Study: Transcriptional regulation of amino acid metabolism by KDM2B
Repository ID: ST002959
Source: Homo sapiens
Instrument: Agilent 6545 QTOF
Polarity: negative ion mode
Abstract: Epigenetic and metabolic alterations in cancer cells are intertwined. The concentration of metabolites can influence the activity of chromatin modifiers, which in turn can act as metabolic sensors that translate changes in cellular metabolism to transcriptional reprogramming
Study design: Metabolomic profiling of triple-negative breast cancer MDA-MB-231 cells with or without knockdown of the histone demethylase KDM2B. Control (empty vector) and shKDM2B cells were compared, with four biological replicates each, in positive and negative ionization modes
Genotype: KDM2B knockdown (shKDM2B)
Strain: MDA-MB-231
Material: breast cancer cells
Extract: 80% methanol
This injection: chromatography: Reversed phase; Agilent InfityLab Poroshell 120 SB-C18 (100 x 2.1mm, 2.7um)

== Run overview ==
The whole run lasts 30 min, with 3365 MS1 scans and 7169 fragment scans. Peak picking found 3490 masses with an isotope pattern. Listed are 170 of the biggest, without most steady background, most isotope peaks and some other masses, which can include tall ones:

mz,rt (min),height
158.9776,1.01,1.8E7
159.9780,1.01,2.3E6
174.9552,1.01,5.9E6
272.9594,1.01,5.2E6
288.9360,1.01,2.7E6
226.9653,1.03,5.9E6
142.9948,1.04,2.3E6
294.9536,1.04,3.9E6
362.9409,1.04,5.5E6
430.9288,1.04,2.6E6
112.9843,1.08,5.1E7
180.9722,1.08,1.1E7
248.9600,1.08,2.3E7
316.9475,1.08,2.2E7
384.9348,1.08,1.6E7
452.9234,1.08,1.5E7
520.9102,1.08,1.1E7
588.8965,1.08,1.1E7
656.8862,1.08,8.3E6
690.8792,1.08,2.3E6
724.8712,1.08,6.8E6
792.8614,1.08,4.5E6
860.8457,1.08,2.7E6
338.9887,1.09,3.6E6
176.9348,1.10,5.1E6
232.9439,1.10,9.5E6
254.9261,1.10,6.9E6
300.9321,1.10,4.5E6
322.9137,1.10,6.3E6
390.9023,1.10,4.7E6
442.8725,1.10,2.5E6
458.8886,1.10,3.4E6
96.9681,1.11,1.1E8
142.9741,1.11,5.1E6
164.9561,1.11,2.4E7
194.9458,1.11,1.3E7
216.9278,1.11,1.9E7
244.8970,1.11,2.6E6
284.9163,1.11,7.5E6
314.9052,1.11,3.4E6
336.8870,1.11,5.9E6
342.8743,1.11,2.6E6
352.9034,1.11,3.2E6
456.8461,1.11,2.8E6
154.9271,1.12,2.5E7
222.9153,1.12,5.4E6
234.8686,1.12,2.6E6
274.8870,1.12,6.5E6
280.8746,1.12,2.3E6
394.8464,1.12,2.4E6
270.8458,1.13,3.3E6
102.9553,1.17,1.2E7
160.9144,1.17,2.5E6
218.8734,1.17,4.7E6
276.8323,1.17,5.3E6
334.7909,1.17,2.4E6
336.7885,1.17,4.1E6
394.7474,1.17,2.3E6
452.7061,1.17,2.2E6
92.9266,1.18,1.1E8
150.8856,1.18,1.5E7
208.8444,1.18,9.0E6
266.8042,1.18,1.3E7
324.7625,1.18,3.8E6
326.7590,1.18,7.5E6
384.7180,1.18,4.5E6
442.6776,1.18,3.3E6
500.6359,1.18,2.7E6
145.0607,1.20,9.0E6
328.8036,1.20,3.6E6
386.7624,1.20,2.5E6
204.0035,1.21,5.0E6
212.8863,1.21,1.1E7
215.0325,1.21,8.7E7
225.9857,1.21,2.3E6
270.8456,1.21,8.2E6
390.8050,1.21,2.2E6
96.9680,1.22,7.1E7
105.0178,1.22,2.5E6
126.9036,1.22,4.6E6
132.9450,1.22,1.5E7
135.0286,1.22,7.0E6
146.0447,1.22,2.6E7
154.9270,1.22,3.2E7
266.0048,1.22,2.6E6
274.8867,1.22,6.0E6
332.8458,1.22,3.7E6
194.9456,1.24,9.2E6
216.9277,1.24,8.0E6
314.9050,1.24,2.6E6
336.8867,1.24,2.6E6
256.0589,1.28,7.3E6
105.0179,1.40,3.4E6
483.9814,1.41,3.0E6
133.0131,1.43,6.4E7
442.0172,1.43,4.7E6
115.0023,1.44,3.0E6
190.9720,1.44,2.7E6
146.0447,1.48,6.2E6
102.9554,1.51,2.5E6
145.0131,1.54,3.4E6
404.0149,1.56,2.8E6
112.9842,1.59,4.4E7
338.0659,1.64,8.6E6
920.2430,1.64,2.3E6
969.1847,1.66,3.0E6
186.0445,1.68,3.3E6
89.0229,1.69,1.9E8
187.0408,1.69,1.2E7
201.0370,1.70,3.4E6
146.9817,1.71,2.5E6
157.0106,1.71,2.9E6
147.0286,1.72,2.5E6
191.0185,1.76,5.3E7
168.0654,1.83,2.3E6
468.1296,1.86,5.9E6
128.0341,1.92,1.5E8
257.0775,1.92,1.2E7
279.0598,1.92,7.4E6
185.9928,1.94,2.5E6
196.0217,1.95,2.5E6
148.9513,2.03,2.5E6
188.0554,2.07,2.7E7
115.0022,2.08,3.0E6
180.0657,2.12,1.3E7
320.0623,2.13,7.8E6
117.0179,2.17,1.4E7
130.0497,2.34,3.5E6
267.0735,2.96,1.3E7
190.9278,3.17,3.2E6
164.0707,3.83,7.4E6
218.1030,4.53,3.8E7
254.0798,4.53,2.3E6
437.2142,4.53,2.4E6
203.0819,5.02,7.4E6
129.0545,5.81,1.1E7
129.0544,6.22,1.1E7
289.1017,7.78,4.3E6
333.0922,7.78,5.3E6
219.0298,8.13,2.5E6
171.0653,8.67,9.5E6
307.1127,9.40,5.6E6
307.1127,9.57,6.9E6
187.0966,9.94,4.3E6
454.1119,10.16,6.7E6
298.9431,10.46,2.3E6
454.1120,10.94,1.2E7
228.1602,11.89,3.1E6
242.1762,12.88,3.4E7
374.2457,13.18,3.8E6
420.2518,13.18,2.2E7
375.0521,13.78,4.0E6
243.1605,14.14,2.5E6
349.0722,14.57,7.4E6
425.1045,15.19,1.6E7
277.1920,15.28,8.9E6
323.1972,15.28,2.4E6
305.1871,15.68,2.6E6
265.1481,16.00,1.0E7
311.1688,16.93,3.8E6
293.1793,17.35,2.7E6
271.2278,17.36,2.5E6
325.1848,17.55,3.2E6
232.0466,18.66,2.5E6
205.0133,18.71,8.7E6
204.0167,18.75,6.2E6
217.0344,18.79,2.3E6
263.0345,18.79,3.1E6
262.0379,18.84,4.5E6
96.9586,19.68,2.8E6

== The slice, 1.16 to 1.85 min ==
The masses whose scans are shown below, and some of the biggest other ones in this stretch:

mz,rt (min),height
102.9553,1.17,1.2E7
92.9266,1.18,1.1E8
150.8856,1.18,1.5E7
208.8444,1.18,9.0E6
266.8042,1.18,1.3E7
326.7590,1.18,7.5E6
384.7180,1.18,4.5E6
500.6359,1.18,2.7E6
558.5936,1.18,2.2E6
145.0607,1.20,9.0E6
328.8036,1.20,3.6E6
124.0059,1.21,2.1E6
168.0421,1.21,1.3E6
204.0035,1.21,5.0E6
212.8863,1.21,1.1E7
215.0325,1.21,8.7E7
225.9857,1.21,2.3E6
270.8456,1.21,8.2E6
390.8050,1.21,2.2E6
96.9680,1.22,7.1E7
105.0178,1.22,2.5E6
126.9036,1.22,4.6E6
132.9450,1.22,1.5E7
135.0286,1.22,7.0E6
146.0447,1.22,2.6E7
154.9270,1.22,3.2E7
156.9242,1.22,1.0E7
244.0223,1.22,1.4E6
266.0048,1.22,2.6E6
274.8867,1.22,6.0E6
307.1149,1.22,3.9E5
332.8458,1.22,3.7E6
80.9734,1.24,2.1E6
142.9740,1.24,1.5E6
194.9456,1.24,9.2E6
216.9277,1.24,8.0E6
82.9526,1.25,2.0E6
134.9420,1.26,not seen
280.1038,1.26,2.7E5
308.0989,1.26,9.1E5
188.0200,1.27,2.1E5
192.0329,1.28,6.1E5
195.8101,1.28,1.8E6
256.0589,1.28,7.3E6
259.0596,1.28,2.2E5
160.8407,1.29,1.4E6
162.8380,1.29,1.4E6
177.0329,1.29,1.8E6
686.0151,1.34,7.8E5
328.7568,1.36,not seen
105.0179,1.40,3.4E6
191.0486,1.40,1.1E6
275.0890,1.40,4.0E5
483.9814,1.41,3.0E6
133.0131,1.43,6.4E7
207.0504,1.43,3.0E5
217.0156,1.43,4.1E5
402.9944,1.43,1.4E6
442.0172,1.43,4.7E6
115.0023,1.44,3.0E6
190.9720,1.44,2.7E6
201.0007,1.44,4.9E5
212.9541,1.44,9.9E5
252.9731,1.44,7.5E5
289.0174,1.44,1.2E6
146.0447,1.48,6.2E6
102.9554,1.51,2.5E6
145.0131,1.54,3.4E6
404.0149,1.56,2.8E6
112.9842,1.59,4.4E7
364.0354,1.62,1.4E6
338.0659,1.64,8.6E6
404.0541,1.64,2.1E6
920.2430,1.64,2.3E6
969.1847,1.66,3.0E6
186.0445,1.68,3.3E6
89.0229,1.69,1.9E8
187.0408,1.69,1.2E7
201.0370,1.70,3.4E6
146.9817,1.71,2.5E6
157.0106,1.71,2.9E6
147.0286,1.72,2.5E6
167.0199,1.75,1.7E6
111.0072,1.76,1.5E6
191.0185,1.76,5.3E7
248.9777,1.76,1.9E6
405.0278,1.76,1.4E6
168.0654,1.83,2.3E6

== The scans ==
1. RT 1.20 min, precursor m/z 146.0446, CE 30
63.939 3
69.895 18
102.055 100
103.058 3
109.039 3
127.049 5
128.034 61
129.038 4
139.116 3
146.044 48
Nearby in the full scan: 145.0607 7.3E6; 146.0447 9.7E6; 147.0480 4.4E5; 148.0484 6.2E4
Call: Losses from the precursor: CO2 to 102.055.

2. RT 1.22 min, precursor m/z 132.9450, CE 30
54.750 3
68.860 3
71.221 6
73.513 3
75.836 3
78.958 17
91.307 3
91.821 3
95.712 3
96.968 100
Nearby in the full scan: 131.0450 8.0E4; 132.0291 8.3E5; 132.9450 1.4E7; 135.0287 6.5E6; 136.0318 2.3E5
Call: Likely inorganic or metal-containing ion.

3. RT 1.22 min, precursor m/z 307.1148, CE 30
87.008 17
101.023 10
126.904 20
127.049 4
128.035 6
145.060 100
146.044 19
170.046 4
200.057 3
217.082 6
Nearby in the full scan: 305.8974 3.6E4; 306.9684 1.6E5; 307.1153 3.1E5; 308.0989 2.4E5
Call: C11H19N2O8-; most likely C11H20N2O8 as [M-H]-. No structure assigned. Class: Carboxylic acids and derivatives.
Annotated peaks: 217.082 C8H13N2O5- loss of C3H6O3 | 146.044 C5H8NO4- loss of C6H11NO4 | 145.060 C5H9N2O3- loss of C6H10O5 | 128.035 C5H6NO3- loss of C6H13NO5 | 127.049 C5H7N2O2- loss of C6H12O6 | 101.023 C4H5O3- | 87.008 C3H3O3-

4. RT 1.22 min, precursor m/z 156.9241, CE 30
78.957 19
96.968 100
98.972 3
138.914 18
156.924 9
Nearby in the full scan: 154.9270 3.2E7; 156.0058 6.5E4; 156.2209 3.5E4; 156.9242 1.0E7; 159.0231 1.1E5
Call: Likely inorganic or metal-containing ion.

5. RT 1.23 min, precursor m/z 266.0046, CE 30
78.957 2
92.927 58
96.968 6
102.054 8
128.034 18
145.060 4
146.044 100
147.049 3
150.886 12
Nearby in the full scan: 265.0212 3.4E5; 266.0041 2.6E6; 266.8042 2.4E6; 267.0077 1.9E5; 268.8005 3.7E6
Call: Best ion formula, uncertain: C5H10NNaO8P-. Class: Carboxylic acids and derivatives. Another ion of the same compound would help confirm this.
Annotated peaks: 146.044 C5H8NO4- loss of H2NaO4P | 128.034 C5H6NO3- | 102.054 C4H8NO2- loss of CH2NaO6P | 96.968 H2O4P- loss of C5H8NNaO4

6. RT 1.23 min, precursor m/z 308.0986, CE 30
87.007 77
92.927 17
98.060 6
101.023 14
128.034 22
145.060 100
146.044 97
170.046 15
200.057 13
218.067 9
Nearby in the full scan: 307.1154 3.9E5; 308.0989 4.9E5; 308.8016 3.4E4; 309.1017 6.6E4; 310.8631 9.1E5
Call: C11H18NO9-; most likely C11H19NO9 as [M-H]-. No structure assigned. Class: Carboxylic acids and derivatives.
Annotated peaks: 146.044 C5H8NO4- loss of C6H10O5 | 128.034 C5H6NO3- loss of C6H12O6 | 101.023 C4H5O3- | 98.060 C5H8NO- | 87.007 C3H3O3-

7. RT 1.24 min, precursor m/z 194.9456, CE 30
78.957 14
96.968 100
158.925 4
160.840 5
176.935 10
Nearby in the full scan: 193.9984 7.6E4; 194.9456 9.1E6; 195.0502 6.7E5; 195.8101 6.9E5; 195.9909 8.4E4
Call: Likely inorganic or metal-containing ion.

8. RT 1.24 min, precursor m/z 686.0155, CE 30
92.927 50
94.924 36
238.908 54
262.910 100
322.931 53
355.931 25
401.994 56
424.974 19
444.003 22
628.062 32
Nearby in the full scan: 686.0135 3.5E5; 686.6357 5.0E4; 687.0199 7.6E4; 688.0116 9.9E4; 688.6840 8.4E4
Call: Likely inorganic or metal-containing ion.

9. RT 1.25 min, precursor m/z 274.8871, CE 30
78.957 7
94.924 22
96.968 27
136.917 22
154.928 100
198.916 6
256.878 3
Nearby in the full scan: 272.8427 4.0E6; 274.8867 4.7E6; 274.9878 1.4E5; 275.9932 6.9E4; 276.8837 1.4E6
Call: Likely inorganic or metal-containing ion.

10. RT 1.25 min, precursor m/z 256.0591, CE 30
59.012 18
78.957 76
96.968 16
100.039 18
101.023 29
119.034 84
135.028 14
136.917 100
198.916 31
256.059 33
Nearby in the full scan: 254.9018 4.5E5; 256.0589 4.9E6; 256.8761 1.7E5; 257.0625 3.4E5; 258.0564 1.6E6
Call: Best ion formula, uncertain: C8H15ClNO6-. Some main peaks are unassigned, so the spectrum may be mixed.

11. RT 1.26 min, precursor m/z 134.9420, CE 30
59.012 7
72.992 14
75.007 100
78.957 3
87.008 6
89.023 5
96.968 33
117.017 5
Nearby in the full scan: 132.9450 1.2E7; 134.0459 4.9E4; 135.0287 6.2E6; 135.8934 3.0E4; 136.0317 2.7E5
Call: Not annotated.

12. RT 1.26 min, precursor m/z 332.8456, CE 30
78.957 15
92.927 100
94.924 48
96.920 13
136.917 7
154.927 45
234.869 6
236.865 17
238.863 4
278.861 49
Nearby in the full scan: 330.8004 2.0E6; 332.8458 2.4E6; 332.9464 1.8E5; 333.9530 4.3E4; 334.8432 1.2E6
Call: Likely inorganic or metal-containing ion.

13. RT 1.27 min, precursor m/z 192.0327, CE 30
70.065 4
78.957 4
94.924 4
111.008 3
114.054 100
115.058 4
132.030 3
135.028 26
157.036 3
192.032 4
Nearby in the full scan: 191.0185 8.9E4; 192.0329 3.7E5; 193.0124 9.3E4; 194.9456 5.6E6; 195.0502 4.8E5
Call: Formula candidates: C6H10NO4S-, score 0.37.

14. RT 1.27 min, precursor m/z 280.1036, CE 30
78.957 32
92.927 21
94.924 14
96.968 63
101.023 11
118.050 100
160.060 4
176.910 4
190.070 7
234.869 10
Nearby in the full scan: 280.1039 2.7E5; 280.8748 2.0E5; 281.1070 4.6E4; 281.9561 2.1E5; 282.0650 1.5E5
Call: Best ion formula, uncertain: C10H18NO8-. Some main peaks are unassigned, so the spectrum may be mixed.

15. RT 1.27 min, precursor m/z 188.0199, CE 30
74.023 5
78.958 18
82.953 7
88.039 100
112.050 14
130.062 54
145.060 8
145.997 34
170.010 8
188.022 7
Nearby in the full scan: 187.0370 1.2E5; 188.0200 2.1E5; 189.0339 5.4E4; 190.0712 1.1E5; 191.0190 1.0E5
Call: Best ion formula, uncertain: C6H6NO6-. Some main peaks are unassigned, so the spectrum may be mixed.

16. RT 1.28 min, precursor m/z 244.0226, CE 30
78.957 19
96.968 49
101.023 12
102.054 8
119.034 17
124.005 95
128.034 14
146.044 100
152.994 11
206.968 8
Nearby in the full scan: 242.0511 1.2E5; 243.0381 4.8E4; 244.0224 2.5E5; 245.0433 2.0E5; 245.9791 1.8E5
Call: Losses from the precursor: H3PO4 to 146.044.

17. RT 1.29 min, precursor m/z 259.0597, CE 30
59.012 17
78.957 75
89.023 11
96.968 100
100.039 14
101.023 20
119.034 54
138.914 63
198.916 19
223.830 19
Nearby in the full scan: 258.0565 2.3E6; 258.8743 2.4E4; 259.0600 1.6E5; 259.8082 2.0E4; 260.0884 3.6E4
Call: No annotation.

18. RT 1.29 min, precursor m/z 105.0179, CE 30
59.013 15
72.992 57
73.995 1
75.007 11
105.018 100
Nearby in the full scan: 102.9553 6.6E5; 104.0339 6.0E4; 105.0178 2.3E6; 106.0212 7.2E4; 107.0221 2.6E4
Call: Best ion formula, uncertain: C3H5O4-.
Annotated peaks: 105.018 C3H5O4- (precursor) | 75.007 C2H3O3- loss of CH2O | 72.992 C2HO3- loss of CH4O | 59.013 C2H3O2- loss of CH2O2

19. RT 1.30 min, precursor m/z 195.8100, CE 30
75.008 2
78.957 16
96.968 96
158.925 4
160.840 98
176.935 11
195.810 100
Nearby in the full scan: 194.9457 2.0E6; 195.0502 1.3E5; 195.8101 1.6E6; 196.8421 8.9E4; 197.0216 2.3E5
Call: Likely inorganic or metal-containing ion.

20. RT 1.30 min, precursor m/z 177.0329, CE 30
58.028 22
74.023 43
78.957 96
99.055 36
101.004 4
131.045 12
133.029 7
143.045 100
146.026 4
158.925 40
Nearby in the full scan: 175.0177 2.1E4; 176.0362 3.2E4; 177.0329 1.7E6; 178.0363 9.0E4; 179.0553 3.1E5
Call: Likely Cys-gly, NC(CS)C(=O)NCC(=O)O or a close isomer (C5H10N2O3S, [M-H]-). Class: Carboxylic acids and derivatives.
Annotated peaks: 143.045 C5H7N2O3- loss of H2S | 131.045 C4H7N2O3- loss of CH2S | 99.055 C4H7N2O- loss of CH2O2S | 74.023 C2H4NO2- loss of C3H5NOS | 58.028 C2H4NO- loss of C3H5NO2S

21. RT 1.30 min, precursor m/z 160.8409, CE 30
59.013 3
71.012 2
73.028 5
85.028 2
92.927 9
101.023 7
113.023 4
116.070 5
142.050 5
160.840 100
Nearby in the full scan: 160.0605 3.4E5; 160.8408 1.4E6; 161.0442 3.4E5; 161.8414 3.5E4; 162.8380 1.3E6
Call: No confident match or formula.

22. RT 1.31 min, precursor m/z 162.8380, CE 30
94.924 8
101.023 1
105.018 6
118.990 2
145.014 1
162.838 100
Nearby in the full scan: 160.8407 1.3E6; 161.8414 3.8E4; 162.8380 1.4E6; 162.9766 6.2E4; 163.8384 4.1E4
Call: No confident match or formula.

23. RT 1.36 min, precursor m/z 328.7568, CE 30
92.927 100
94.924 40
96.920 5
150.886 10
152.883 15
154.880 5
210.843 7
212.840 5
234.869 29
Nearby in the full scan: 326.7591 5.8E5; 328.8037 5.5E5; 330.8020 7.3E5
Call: Likely inorganic or metal-containing ion.

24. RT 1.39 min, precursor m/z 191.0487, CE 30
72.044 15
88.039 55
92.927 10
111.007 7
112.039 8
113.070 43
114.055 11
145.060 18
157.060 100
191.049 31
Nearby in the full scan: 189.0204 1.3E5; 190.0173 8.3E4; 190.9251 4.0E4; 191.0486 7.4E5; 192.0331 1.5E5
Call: Losses from the precursor: H2S to 157.060. Formula candidates: C6H11N2O3S-, score 0.87. Top candidate: [M-H]- of C6H12N2O3S. Assuming C6H11N2O3S-: assigned product ions: 157.060 C6H9N2O3-, 145.060 C5H9N2O3-, 114.055 C5H8NO2-, 113.070 C5H9N2O-, 112.039 C5H6NO2-, 111.007 C5H3O3-, 88.039 C3H6NO2-, 72.044 C3H6NO-.

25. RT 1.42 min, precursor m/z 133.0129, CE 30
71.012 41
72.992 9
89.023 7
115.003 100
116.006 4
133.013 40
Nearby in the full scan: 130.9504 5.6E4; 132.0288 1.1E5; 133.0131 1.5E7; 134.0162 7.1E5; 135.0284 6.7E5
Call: [M-H]- of C4H6O5; best candidate, uncertain: Malic acid, O=C(O)CC(O)C(=O)O.
Annotated peaks: 133.013 C4H5O5- (precursor) | 115.003 C4H3O4- loss of H2O | 89.023 C3H5O3- loss of CO2 | 72.992 C2HO3- loss of C2H4O2 | 71.012 C3H3O2- loss of CH2O3
Possible structures for C4H6O5 [M-H]- (probability): Malic acid, O=C(O)CC(O)C(=O)O (52%) | 2,3-dihydroxy-4-oxobutanoic acid, O=CC(O)C(O)C(=O)O (9%) | 2,4,4-trihydroxybut-3-enoic acid, O=C(O)C(O)C=C(O)O (8%) | 3,4,4-trihydroxybut-2-enoic acid, O=C(O)C=C(O)C(O)O (4%) | something else (27%)

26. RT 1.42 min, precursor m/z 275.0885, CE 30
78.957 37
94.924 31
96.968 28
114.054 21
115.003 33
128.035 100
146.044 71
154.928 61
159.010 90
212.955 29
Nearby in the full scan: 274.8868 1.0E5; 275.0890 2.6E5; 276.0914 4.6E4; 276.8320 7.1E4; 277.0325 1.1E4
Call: Composition C10H15N2O7-; not identified further. A better scan would help confirm this.

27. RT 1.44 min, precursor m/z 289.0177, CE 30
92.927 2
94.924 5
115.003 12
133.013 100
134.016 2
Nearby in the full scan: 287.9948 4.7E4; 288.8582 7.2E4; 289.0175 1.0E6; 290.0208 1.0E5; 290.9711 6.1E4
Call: Best ion formula, uncertain: C10H9O10-.
Annotated peaks: 133.013 C4H5O5- loss of C6H4O5 | 115.003 C4H3O4- loss of C6H6O6
Possible structures for C10H10O10 [M-H]- (probability): O=CCC1(O)CC(=O)OC(C(=O)O)CC(=O)OOC1=O (10%) | 1,4,7,10,13-pentaoxacyclopentadecane-2,5,8,11,14-pentone, O=C1COC(=O)COC(=O)COC(=O)COC(=O)CO1 (4%) | something else (86%)

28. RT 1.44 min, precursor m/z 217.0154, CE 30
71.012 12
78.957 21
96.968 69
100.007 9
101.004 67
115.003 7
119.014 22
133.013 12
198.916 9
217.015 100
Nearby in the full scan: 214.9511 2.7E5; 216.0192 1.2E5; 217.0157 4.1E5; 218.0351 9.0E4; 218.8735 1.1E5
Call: Unassigned.

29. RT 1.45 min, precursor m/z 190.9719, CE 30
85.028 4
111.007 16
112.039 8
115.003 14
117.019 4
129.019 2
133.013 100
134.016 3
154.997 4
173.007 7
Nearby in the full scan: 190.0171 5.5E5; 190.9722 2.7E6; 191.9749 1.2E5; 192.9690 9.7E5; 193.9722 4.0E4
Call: Unassigned.

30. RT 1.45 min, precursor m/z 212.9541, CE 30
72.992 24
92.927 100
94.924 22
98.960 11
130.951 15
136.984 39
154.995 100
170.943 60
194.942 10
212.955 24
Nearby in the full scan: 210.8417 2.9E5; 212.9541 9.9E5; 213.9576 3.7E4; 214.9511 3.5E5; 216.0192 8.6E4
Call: Likely inorganic or metal-containing ion.

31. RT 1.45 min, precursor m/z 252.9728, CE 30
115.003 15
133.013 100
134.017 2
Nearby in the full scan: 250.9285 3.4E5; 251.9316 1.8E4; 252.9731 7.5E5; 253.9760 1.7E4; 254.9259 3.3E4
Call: C4H7NaO9P-; most likely C4H9O9P as [M+Na-2H]-. No structure assigned. Another ion of the same compound would help confirm this.
Annotated peaks: 133.013 C4H5O5- loss of H2NaO4P | 115.003 C4H3O4-

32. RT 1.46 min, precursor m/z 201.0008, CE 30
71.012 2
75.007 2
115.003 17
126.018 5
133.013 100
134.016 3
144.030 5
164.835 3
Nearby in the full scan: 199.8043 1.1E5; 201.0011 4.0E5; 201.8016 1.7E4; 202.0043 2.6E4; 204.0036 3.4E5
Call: Elutes with scan 25, and together they fit one molecule, C4H6O5, as [M-H]- there and [M-H+HCOONa]- here. The ion is then C5H6NaO7-.
Annotated peaks: 133.013 C4H5O5- loss of CHNaO2 | 115.003 C4H3O4- loss of CH3NaO3

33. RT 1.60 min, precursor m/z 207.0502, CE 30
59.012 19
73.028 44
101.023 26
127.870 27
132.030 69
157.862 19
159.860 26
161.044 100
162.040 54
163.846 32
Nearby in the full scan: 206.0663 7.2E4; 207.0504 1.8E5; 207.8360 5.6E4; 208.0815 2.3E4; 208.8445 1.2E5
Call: Composition C7H11O7-; not identified further. A better scan would help confirm this. Some main peaks are unassigned, so the spectrum may be mixed.

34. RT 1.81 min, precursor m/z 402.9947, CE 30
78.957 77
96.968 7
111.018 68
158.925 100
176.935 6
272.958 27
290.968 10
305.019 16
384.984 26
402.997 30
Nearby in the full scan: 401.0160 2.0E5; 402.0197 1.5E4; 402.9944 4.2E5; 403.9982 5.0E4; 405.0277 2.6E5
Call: Composition C9H13N2O12P2-; not identified further. Some main peaks are unassigned, so the spectrum may be mixed.

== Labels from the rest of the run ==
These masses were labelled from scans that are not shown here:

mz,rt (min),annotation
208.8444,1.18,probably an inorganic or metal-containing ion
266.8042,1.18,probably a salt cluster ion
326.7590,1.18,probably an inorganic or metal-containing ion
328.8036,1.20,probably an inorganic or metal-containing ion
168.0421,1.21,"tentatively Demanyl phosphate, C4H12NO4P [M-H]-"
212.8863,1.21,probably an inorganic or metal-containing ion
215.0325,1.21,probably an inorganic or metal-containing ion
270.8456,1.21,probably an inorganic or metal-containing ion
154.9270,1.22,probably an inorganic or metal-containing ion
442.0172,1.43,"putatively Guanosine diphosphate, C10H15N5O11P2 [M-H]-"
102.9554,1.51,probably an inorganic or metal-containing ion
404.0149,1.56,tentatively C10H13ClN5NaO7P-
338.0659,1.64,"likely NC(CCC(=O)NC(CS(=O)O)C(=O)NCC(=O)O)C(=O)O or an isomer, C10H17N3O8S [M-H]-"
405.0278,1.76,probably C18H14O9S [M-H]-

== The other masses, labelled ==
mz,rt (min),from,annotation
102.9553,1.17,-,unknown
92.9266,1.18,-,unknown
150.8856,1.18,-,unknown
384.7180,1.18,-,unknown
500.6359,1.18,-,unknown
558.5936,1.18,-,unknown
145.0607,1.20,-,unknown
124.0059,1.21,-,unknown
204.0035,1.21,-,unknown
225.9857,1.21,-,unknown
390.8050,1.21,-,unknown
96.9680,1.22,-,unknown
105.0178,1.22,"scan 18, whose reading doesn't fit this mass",unknown
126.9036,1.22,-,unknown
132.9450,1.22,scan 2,probably an inorganic or metal-containing ion
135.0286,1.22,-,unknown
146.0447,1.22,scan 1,unknown
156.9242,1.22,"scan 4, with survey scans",probably an isotope peak of 154.9270
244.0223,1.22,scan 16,unknown
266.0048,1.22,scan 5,tentatively C5H10NNaO8P-
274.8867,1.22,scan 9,probably an inorganic or metal-containing ion
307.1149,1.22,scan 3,probably C11H20N2O8 [M-H]-
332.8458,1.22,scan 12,probably an inorganic or metal-containing ion
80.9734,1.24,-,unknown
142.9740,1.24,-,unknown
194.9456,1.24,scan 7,probably an inorganic or metal-containing ion
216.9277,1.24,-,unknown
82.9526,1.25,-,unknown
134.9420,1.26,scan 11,unknown
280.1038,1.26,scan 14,tentatively C10H18NO8- (the spectrum may be mixed)
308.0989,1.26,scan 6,probably C11H19NO9 [M-H]-
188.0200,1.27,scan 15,tentatively C6H6NO6- (the spectrum may be mixed)
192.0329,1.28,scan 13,unknown
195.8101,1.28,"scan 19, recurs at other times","probably an inorganic or metal-containing ion (perhaps background, or a peak's tail)"
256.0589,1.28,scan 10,tentatively C8H15ClNO6- (the spectrum may be mixed)
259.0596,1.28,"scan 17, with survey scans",probably an isotope peak of 256.0589
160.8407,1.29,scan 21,unknown
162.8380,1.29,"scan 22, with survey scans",probably an isotope peak of 160.8407
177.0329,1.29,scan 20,"likely Cys-gly or an isomer, C5H10N2O3S [M-H]-"
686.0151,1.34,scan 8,probably an inorganic or metal-containing ion
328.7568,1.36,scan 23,"probably an inorganic or metal-containing ion (not in the survey scan, so doubtful)"
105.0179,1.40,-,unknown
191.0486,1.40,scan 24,unknown
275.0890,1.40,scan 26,probably C10H15N2O7-
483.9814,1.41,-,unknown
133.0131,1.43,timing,probably [M-H]- of the molecule that gives 201.0007 (C4H6O5)
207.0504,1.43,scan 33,probably C7H11O7- (the spectrum may be mixed)
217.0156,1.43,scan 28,unknown
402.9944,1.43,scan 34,probably C9H13N2O12P2- (the spectrum may be mixed)
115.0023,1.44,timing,probably [M-H-H2O]- of the molecule that gives 201.0007 (C4H6O5)
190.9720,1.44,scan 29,unknown
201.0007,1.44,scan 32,probably C4H6O5 [M-H+HCOONa]-
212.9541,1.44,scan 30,probably an inorganic or metal-containing ion
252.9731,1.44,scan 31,probably C4H9O9P [M+Na-2H]-
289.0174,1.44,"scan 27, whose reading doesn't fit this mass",unknown
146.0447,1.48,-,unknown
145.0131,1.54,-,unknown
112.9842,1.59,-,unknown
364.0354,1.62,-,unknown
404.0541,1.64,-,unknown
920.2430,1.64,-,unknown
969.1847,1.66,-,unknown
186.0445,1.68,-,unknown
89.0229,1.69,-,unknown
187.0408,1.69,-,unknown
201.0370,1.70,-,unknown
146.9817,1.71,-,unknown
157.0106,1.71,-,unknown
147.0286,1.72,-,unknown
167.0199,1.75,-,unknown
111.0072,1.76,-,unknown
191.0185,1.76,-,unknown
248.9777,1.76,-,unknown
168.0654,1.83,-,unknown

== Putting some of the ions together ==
- At 1.44 min, 3 masses probably come from one molecule, C4H6O5: 201.0007 [M-H+HCOONa]-, 133.0131 [M-H]- and 115.0023 [M-H-H2O]-.